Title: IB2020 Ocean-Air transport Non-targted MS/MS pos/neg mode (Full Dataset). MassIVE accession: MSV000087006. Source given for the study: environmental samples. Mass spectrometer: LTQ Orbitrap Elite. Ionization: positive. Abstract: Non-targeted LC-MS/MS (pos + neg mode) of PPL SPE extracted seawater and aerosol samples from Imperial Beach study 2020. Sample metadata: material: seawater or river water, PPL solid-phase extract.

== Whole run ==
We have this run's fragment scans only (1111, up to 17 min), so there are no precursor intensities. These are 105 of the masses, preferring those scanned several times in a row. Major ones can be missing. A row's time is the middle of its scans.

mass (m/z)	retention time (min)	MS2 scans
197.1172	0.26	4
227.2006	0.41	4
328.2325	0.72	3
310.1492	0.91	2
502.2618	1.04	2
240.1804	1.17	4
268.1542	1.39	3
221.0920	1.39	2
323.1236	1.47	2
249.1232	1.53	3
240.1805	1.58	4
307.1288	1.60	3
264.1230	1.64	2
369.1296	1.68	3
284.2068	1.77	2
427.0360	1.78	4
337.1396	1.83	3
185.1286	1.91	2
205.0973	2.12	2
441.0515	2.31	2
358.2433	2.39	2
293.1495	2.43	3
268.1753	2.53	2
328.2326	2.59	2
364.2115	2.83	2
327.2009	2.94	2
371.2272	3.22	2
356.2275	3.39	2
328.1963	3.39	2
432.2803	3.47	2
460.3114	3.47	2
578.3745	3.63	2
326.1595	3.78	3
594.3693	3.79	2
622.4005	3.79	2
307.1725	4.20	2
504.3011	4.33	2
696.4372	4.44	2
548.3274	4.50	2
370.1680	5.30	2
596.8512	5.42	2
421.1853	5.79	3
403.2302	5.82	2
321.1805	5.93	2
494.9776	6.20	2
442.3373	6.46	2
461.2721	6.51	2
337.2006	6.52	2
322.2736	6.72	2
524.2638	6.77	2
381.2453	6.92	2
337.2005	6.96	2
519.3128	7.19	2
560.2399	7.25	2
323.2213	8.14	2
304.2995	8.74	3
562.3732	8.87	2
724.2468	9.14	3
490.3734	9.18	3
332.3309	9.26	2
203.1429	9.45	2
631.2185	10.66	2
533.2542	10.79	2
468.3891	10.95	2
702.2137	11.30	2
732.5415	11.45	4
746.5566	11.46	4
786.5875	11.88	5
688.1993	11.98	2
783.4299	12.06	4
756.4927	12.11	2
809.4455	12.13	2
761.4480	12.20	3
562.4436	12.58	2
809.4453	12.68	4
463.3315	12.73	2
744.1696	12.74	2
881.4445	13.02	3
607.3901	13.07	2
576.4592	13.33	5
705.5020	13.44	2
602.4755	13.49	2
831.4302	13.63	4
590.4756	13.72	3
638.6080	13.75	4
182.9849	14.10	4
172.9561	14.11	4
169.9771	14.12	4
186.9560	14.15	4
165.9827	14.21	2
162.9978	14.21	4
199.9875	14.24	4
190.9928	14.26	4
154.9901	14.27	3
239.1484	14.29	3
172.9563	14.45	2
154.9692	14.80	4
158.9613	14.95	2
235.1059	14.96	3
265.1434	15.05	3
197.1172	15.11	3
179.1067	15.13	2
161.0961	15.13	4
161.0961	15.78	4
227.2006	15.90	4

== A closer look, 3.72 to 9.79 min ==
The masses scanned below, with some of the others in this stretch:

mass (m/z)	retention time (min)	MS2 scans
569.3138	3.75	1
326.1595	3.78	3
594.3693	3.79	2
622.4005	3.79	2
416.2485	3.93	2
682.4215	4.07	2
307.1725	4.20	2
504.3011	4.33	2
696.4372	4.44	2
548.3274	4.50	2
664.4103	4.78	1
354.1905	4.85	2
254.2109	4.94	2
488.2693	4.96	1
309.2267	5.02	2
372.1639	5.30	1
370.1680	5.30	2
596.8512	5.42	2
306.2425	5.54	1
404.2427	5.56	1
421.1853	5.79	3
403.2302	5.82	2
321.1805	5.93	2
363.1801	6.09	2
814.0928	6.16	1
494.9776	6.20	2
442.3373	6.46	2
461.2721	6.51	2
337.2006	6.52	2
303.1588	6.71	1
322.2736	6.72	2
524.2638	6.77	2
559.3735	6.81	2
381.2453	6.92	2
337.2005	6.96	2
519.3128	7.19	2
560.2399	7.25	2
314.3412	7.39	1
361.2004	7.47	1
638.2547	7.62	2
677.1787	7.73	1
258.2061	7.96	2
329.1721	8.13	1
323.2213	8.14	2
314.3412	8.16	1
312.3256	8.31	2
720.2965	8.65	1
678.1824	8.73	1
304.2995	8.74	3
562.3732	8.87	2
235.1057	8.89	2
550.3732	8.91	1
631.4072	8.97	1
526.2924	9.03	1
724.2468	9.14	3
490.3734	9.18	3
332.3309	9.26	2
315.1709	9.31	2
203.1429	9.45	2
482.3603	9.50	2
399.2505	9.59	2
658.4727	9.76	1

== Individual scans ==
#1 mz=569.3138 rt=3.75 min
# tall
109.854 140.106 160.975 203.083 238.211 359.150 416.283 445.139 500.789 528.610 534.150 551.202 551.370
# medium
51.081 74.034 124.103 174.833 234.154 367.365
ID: Ion formula C24H50NaO13+; adduct and structure open. Another ion of the same compound would help confirm this.

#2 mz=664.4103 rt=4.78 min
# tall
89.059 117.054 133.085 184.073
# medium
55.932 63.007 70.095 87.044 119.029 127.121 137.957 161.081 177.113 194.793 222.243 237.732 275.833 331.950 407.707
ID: Fragments with one fitting formula: 133.085 C6H13O3+, 117.054 C5H9O3+, 89.059 C4H9O2+. Commonly read as 133.085 (polyethylene glycol unit), 89.059 (polyethylene glycol unit), though other structures fit.

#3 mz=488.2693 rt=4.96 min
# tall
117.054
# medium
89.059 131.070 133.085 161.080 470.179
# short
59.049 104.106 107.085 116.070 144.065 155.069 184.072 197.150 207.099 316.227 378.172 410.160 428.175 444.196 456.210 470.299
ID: [M+NH4]+ of C20H38O12; a weak lead is COC(=O)COCCOCCOCCOCCOCCOCCOCCOCC(=O)OC or something close to it.
Peak formulas, by exact mass: m/z 59.049 C3H7O+; m/z 89.059 C4H9O2+; m/z 117.054 C5H9O3+; m/z 131.070 C6H11O3+; m/z 133.085 C6H13O3+; m/z 161.080 C7H13O4+
Ranked candidates for C20H38O12 [M+NH4]+: COC(=O)COCCOCCOCCOCCOCCOCCOCCOCC(=O)OC, p=39%; O=C(O)CCOCCOCCOCCOCCOCCOCCOCCOCCC(=O)O, p=15%; not listed, p=46%

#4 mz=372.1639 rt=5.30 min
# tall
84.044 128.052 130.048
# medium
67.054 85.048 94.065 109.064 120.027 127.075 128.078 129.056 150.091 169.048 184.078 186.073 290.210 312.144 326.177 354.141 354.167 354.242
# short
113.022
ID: Fragments with one fitting formula: 127.075 C7H11O2+, 109.064 C7H9O+, 94.065 C6H8N+, 84.044 C4H6NO+, 67.054 C5H7+. Commonly read as 84.044 (glutamate or glutamine fragment), though other structures fit.

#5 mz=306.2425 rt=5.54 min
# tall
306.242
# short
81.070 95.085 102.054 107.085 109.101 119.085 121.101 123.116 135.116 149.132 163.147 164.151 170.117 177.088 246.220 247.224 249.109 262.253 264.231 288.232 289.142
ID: Best ion formula, uncertain: C19H32NO2+.
Peak formulas, by exact mass: m/z 81.070 C6H9+; m/z 95.085 C7H11+; m/z 102.054 C4H8NO2+; m/z 107.085 C8H11+; m/z 109.101 C8H13+; m/z 119.085 C9H11+; m/z 121.101 C9H13+; m/z 123.116 C9H15+; m/z 135.116 C10H15+; m/z 149.132 C11H17+; m/z 163.147 C12H19+; m/z 170.117 C9H16NO2+; m/z 246.220 C17H28N+ loss of C2H4O2; m/z 262.253 C18H32N+ loss of CO2; m/z 264.231 C17H30NO+ loss of C2H2O; m/z 306.242 C19H32NO2+ precursor

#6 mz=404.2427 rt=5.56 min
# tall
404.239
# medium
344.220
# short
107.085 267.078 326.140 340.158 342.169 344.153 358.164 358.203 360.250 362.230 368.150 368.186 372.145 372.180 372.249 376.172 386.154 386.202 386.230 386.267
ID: Losses from the precursor: H2O to 386.230, C2H2O to 362.230, C2H4O2 to 344.220.

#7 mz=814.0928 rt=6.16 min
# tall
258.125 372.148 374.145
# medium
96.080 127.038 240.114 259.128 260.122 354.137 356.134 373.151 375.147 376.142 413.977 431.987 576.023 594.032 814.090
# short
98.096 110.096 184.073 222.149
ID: Fragments with one fitting formula: 127.038 C6H7O3+, 96.080 C6H10N+.

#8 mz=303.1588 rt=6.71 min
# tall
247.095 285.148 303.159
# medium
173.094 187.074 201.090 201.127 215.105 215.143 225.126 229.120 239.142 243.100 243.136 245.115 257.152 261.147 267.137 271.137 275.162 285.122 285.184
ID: Ion formula C18H23O4+; adduct and structure open. This scan alone may not settle the call.
Peak formulas, by exact mass: m/z 187.074 C12H11O2+; m/z 201.090 C13H13O2+; m/z 201.127 C14H17O+; m/z 215.105 C14H15O2+ loss of C4H8O2; m/z 215.143 C15H19O+ loss of C3H4O3; m/z 225.126 C16H17O+ loss of C2H6O3; m/z 229.120 C15H17O2+ loss of C3H6O2; m/z 239.142 C17H19O+ loss of CH2O2 + H2O; m/z 243.100 C15H15O3+ loss of C3H8O; m/z 243.136 C16H19O2+ loss of C2H4O2; m/z 245.115 C15H17O3+ loss of C3H6O; m/z 247.095 C14H15O4+ loss of C4H8; m/z 257.152 C17H21O2+ loss of CH2O2; m/z 261.147 C16H21O3+ loss of C2H2O; m/z 267.137 C18H19O2+ loss of 2 H2O; m/z 275.162 C17H23O3+ loss of CO; m/z 285.148 C18H21O3+ loss of H2O; m/z 303.159 C18H23O4+ precursor

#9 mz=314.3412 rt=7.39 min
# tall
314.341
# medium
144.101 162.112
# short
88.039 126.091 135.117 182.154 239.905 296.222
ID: Fragments with one fitting formula: 88.039 C3H6NO2+.

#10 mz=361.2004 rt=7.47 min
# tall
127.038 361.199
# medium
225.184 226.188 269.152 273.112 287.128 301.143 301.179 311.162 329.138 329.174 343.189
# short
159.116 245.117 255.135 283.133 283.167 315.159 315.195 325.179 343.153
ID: Ion formula C21H29O5+; adduct and structure open.
Peak formulas, by exact mass: m/z 127.038 C6H7O3+; m/z 159.116 C12H15+; m/z 225.184 C14H25O2+; m/z 269.152 C18H21O2+ loss of C3H8O3; m/z 273.112 C16H17O4+ loss of C5H12O; m/z 283.167 C19H23O2+ loss of C2H6O3; m/z 301.143 C18H21O4+ loss of C3H8O; m/z 301.179 C19H25O3+ loss of C2H4O2; m/z 311.162 C20H23O3+; m/z 315.195 C20H27O3+ loss of CH2O2; m/z 325.179 C21H25O3+ loss of 2 H2O; m/z 329.174 C20H25O4+ loss of CH4O; m/z 343.189 C21H27O4+ loss of H2O; m/z 361.199 C21H29O5+ precursor

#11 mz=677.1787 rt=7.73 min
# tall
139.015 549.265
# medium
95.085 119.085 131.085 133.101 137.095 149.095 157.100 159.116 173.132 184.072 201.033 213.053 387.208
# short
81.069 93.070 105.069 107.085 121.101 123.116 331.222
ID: Fragments with one fitting formula: 173.132 C13H17+, 159.116 C12H15+, 157.100 C12H13+, 137.095 C9H13O+, 133.101 C10H13+, 131.085 C10H11+, 119.085 C9H11+, 95.085 C7H11+.

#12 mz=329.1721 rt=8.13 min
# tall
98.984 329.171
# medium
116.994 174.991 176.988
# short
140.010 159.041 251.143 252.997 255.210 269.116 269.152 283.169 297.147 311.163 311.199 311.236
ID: Ion formula C18H26NaO4+; adduct and structure open. Another ion of the same compound would help confirm this.

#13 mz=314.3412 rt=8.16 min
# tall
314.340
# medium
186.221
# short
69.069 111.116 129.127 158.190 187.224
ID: Likely formula C20H44NO ([M]+, ion C20H44NO+).
Peak formulas, by exact mass: m/z 69.069 C5H9+; m/z 111.116 C8H15+; m/z 129.127 C8H17O+; m/z 158.190 C10H24N+; m/z 186.221 C12H28N+; m/z 314.340 C20H44NO+ precursor
Ranked candidates for C20H44NO [M]+: decyl-(8-hydroxyoctyl)-dimethylazanium, CCCCCCCCCC[N+](C)(C)CCCCCCCCO, p=17%; not listed, p=83%

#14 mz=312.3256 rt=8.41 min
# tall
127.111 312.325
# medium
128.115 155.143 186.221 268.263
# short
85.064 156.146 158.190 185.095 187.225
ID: Ion formula C20H42NO+; adduct and structure open.
Peak formulas, by exact mass: m/z 127.111 C8H15O+; m/z 155.143 C10H19O+; m/z 186.221 C12H28N+; m/z 268.263 C17H34NO+ loss of C3H8; m/z 312.325 C20H42NO+ precursor

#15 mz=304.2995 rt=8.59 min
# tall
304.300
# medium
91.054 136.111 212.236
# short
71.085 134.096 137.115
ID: Likely formula C21H38N ([M]+, ion C21H38N+).
Peak formulas, by exact mass: m/z 91.054 C7H7+; m/z 136.111 C9H14N+; m/z 212.236 C14H30N+ loss of C7H8; m/z 304.300 C21H38N+ precursor

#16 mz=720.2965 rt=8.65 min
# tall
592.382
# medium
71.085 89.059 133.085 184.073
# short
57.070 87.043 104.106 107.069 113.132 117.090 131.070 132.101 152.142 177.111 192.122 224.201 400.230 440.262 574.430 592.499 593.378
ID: Fragments with one fitting formula: 133.085 C6H13O3+, 89.059 C4H9O2+, 71.085 C5H11+. Commonly read as 133.085 (polyethylene glycol unit), 89.059 (polyethylene glycol unit), though other structures fit.

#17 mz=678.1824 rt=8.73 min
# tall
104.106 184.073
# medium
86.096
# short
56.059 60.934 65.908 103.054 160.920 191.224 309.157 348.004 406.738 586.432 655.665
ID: Tentative formulas, best first: C34H32NO14+ 0.18; C35H36NO9S2+ 0.10. Fragments with one fitting formula: 104.106 C5H14NO+, 86.096 C5H12N+. Commonly read as 104.106 (choline), though other structures fit.

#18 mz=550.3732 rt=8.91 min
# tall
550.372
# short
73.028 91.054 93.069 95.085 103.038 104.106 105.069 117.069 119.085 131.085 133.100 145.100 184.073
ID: The ion is best explained as C31H52NO7+.
Peak formulas, by exact mass: m/z 73.028 C3H5O2+; m/z 91.054 C7H7+; m/z 93.069 C7H9+; m/z 95.085 C7H11+; m/z 103.038 C4H7O3+; m/z 104.106 C5H14NO+; m/z 105.069 C8H9+; m/z 117.069 C9H9+; m/z 119.085 C9H11+; m/z 131.085 C10H11+; m/z 133.100 C10H13+; m/z 145.100 C11H13+; m/z 550.372 C31H52NO7+ precursor

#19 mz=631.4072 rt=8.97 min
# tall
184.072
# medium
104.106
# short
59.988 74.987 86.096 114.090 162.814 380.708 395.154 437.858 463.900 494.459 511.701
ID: Likely formula C32H56NO8P ([M+NH4]+, ion C32H60N2O8P+).
Peak formulas, by exact mass: m/z 104.106 C5H14NO+; m/z 184.072 C5H15NO4P+

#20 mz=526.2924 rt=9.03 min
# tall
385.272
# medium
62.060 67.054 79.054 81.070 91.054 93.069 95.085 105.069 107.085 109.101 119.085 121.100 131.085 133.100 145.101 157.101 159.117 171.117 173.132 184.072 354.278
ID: Ion formula C27H45NO7P+; adduct and structure open. Likely class: Glycerophospholipids.
Peak formulas, by exact mass: m/z 62.060 C2H8NO+; m/z 67.054 C5H7+; m/z 79.054 C6H7+; m/z 81.070 C6H9+; m/z 91.054 C7H7+; m/z 93.069 C7H9+; m/z 95.085 C7H11+; m/z 105.069 C8H9+; m/z 107.085 C8H11+; m/z 109.101 C8H13+; m/z 119.085 C9H11+; m/z 121.100 C9H13+; m/z 131.085 C10H11+; m/z 133.100 C10H13+; m/z 145.101 C11H13+; m/z 157.101 C12H13+; m/z 159.117 C12H15+; m/z 171.117 C13H15+; m/z 173.132 C13H17+; m/z 184.072 C5H15NO4P+; m/z 354.278 C24H36NO+; m/z 385.272 C25H37O3+

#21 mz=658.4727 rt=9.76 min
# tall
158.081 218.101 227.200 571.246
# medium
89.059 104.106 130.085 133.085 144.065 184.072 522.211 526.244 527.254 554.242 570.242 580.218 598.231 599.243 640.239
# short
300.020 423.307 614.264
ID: Ion formula C32H68NO12+; adduct and structure open.
Peak formulas, by exact mass: m/z 89.059 C4H9O2+; m/z 133.085 C6H13O3+; m/z 158.081 C7H12NO3+; m/z 218.101 C9H16NO5+; m/z 227.200 C14H27O2+

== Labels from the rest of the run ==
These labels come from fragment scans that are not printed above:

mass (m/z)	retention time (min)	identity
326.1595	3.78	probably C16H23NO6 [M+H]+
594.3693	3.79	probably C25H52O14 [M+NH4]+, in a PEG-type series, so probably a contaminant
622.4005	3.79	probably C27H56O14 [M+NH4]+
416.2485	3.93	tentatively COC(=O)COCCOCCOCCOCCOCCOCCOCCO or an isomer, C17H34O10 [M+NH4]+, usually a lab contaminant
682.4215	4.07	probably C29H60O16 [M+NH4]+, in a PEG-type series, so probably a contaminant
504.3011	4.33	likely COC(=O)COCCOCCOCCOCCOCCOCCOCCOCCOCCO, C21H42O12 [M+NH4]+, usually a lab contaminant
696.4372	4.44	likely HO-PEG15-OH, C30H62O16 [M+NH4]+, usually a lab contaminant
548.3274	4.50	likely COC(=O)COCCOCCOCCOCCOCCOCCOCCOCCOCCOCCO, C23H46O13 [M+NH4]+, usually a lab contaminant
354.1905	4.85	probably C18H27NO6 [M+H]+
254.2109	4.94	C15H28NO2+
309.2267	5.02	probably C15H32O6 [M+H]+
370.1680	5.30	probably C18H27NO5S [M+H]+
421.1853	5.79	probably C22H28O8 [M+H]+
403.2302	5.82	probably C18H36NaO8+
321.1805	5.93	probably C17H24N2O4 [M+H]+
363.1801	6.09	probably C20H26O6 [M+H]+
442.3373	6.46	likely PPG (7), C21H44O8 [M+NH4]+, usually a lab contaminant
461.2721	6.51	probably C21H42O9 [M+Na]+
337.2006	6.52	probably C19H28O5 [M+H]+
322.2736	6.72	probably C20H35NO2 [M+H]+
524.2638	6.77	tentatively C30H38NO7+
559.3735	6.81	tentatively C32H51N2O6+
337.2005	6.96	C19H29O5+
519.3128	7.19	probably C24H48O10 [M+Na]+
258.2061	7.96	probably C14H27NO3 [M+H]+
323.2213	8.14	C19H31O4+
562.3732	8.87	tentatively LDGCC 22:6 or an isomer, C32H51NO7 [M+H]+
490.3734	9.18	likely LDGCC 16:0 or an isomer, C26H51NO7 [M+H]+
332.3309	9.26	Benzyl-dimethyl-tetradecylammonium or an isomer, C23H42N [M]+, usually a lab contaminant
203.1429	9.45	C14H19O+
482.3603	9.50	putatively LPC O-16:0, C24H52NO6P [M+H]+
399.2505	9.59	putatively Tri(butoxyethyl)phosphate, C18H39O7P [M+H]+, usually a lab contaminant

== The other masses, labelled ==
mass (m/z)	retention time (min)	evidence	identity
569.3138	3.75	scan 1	probably C24H50NaO13+
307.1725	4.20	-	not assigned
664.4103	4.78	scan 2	not assigned
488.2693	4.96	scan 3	tentatively COC(=O)COCCOCCOCCOCCOCCOCCOCCOCC(=O)OC or an isomer, C20H38O12 [M+NH4]+, usually a lab contaminant
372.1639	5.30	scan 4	not assigned
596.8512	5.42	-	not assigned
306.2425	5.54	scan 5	tentatively C19H32NO2+
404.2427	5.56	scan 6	not assigned
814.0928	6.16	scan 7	not assigned
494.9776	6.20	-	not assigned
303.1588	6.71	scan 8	probably C18H23O4+
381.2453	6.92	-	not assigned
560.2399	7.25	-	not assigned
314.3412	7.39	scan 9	not assigned
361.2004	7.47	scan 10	C21H29O5+
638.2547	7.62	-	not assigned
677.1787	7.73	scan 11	not assigned
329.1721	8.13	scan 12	probably C18H26NaO4+
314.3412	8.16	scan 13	probably C20H44NO [M]+
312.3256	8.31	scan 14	C20H42NO+
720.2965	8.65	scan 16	not assigned
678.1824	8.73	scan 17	not assigned
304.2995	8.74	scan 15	probably C21H38N [M]+
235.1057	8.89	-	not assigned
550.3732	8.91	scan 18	C31H52NO7+
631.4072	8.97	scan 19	probably C32H56NO8P [M+NH4]+
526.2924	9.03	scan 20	C27H45NO7P+
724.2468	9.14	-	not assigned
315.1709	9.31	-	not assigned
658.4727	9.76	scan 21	C32H68NO12+